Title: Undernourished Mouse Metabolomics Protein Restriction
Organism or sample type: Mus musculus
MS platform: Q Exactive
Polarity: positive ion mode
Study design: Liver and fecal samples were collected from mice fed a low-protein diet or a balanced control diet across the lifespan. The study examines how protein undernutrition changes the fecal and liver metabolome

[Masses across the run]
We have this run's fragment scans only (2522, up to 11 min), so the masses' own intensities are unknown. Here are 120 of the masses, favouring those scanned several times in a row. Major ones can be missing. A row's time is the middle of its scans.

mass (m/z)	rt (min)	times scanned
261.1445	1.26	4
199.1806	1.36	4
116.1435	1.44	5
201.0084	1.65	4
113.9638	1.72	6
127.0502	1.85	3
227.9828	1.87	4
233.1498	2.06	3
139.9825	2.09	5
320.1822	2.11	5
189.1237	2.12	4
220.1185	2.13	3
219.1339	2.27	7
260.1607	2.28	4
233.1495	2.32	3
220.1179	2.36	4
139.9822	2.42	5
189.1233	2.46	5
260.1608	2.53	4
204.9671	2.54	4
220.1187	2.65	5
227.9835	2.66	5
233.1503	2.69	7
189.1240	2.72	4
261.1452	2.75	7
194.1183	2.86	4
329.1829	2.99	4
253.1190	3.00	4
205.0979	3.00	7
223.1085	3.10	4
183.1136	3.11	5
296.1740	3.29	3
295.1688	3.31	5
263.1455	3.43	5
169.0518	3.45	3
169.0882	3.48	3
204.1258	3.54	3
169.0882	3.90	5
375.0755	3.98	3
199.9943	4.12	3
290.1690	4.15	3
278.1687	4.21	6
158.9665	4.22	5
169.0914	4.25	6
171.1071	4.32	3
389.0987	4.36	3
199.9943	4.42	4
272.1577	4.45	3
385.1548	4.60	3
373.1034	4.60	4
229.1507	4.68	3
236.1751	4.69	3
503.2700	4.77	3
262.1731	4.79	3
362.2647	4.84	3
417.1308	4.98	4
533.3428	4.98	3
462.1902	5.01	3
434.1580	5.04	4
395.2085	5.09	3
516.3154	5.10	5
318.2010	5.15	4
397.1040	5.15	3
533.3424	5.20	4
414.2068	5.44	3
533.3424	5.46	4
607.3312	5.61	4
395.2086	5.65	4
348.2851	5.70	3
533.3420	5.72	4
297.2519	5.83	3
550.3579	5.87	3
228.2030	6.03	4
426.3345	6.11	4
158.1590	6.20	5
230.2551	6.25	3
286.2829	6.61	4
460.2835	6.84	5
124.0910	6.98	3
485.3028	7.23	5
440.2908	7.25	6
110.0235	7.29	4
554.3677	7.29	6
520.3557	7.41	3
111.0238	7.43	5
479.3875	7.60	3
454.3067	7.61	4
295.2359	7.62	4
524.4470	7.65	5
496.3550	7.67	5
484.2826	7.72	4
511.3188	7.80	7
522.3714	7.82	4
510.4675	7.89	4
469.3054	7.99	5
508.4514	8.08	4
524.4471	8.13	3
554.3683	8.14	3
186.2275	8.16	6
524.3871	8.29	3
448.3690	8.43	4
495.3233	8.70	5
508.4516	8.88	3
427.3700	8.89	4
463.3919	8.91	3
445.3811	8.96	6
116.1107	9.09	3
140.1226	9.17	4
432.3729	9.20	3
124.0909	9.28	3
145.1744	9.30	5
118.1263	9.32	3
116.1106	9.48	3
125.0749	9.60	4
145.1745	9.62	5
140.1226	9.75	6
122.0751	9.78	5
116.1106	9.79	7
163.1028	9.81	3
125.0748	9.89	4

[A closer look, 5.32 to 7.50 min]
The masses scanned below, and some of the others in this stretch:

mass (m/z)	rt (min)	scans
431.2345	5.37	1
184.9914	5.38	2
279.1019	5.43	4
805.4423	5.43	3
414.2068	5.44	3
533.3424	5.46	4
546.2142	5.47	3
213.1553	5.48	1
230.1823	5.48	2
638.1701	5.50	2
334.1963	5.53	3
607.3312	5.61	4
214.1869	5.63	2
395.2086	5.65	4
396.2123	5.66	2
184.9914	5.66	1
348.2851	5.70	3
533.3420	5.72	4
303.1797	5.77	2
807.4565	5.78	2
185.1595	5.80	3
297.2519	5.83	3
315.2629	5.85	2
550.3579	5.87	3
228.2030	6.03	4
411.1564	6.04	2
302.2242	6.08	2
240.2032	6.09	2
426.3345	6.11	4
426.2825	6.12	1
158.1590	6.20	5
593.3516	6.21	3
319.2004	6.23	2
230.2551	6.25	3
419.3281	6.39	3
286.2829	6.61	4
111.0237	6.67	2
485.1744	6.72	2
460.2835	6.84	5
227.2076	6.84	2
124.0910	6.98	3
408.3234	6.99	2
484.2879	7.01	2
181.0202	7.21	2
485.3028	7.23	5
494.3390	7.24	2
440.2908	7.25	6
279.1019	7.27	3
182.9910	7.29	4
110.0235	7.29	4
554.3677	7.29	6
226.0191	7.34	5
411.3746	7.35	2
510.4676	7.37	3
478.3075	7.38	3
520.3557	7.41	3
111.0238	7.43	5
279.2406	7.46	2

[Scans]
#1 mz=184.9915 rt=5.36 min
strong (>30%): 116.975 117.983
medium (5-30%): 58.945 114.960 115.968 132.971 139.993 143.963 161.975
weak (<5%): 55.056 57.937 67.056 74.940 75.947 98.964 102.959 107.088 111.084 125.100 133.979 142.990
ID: Likely inorganic or metal-containing ion.

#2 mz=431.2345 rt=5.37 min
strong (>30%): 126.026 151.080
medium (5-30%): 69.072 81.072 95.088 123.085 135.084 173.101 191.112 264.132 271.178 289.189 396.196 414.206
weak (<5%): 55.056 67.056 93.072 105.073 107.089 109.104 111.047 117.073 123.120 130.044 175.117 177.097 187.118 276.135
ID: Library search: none. No formula scored well. Neutral losses: NH3 to 414.206, H2O + NH3 to 396.196.

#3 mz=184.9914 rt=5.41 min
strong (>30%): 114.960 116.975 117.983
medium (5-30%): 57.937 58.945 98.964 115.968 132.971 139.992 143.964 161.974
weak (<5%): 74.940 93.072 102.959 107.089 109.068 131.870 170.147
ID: Likely inorganic or metal-containing ion.

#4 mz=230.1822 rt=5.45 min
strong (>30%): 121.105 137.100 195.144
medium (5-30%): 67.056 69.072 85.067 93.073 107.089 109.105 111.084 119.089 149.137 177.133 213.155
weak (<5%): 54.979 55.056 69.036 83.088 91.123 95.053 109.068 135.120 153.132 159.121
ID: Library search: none. No formula scored well. Neutral losses: NH3 to 213.155, H2O + NH3 to 195.144.

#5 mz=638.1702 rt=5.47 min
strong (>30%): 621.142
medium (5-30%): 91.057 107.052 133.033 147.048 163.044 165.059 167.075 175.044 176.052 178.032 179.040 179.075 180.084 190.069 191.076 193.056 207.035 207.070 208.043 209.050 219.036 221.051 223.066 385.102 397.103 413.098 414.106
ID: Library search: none. Tentative formulas, best first: C29H33FNO12S+, score 0.09. Neutral losses: NH3 to 621.142.

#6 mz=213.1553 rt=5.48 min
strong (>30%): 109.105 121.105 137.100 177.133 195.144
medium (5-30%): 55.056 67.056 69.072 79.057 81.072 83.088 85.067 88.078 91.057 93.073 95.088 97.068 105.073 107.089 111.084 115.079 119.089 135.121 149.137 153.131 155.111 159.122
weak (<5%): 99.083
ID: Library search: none. No formula scored well. Neutral losses: H2O to 195.144, 2 H2O to 177.133.

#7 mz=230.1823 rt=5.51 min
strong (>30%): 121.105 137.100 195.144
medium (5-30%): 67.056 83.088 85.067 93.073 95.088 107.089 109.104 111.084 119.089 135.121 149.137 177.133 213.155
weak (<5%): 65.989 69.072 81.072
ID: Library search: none. No formula scored well. Neutral losses: NH3 to 213.155, H2O + NH3 to 195.144.

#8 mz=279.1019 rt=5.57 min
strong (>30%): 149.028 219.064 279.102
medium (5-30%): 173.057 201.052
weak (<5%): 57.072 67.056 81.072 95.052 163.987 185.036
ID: Tentative composition C10H19N2O5S+. This spectrum alone may not be enough to confirm it.

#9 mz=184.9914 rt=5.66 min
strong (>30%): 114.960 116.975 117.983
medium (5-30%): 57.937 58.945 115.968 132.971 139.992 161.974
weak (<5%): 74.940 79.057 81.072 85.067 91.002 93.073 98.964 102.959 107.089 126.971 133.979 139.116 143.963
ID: Likely inorganic or metal-containing ion.

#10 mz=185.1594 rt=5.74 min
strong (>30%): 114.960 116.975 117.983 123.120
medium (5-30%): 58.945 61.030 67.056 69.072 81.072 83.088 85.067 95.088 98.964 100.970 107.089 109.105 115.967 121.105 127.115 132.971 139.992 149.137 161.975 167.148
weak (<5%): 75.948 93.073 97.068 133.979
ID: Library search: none. No formula scored well. Neutral losses: H2O to 167.148, 2 H2O to 149.137.

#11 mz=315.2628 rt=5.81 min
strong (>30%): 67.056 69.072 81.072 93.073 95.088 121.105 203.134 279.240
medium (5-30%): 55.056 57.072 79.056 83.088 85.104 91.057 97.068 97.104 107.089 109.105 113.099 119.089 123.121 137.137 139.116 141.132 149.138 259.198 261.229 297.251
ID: Tentative composition C17H35N2O3+. This scan alone may not settle the call. Much of the strong signal is not assigned to this ion.

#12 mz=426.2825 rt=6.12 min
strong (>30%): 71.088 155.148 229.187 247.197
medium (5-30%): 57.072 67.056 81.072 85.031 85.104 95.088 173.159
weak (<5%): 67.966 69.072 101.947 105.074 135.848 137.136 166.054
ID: Tentative composition C21H41NNaO6+. Another ion of the same compound would help confirm this. Much of the strong signal is not assigned to this ion.

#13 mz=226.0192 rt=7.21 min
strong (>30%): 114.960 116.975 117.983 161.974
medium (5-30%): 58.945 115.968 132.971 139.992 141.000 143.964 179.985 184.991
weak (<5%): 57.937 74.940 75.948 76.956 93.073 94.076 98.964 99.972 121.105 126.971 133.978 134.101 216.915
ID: Likely inorganic or metal-containing ion.

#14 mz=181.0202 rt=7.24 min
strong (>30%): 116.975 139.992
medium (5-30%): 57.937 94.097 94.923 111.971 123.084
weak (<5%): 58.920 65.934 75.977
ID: Likely inorganic or metal-containing ion.

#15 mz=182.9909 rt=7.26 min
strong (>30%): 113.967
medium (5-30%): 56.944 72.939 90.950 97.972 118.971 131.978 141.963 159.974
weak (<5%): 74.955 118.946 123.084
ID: Likely inorganic or metal-containing ion.

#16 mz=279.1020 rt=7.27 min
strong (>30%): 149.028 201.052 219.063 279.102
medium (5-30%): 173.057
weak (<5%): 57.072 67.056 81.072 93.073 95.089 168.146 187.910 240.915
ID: Tentative composition C18H15O3+. This scan alone may not settle the call. Much of the strong signal is not assigned to this ion.

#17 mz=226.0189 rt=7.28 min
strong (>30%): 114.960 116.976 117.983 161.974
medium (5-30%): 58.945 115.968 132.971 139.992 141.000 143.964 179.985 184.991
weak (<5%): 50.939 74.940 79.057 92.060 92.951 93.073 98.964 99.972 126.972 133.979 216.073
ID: Likely inorganic or metal-containing ion.

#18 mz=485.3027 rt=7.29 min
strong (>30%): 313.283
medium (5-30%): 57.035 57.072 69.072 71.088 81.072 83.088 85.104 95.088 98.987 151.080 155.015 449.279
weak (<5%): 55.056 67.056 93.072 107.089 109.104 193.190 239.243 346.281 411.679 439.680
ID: Tentative composition C24H47NaO6P+. Another ion of the same compound would help confirm this.

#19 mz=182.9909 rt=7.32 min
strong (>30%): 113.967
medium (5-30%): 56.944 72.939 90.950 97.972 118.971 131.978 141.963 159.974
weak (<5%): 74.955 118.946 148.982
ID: Likely inorganic or metal-containing ion.

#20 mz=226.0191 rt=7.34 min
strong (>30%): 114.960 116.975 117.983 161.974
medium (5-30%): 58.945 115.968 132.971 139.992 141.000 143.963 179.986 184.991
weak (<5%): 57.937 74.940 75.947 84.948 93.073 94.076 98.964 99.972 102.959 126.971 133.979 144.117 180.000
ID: Likely inorganic or metal-containing ion.

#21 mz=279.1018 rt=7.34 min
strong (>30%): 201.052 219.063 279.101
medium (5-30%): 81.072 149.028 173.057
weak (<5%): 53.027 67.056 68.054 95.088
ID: Tentative composition C18H15O3+. This scan alone may not settle the call.

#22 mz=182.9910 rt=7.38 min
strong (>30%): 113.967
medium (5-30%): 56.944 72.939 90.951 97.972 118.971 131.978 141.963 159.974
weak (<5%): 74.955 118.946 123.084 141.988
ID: Likely inorganic or metal-containing ion.

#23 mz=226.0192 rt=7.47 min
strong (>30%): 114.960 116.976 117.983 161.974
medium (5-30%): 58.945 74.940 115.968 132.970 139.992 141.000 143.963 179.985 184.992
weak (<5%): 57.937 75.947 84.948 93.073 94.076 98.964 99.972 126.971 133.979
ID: Likely inorganic or metal-containing ion.

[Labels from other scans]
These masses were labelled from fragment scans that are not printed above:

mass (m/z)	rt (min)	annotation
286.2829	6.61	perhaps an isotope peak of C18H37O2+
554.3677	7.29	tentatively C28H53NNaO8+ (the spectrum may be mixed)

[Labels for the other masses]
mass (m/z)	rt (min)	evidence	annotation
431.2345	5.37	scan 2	unknown
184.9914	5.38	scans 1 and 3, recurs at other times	probably an inorganic or metal-containing ion (perhaps background, or a peak's tail)
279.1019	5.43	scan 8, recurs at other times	tentatively C10H19N2O5S+ (perhaps background, or a peak's tail)
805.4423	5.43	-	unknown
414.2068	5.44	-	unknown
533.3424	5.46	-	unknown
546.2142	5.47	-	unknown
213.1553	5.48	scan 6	unknown
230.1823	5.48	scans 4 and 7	unknown
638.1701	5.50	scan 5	unknown
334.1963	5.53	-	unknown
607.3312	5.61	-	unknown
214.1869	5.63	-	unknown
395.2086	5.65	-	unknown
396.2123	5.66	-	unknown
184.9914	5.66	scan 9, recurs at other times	probably an inorganic or metal-containing ion (perhaps background, or a peak's tail)
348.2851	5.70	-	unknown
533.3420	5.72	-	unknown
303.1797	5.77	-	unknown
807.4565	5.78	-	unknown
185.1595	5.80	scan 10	unknown
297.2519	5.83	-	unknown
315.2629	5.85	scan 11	tentatively C17H35N2O3+ (the spectrum may be mixed)
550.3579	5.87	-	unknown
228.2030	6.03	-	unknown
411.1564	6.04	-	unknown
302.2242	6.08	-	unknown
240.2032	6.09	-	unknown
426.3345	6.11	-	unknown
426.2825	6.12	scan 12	tentatively C21H41NNaO6+ (the spectrum may be mixed)
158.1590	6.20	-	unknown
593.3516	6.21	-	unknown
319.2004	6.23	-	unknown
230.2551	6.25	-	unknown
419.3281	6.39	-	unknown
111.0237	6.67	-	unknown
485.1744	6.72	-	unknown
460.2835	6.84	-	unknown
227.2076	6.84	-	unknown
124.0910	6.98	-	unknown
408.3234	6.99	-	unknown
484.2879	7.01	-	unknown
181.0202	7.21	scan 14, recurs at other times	probably an inorganic or metal-containing ion (perhaps background, or a peak's tail)
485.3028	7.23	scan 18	tentatively C24H47NaO6P+
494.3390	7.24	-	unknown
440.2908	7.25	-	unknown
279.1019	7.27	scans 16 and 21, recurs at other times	tentatively C18H15O3+ (the spectrum may be mixed) (perhaps background, or a peak's tail)
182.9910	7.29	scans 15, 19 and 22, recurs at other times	probably an inorganic or metal-containing ion (perhaps background, or a peak's tail)
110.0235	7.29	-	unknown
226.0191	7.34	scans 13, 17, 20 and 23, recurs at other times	probably an inorganic or metal-containing ion (perhaps background, or a peak's tail)
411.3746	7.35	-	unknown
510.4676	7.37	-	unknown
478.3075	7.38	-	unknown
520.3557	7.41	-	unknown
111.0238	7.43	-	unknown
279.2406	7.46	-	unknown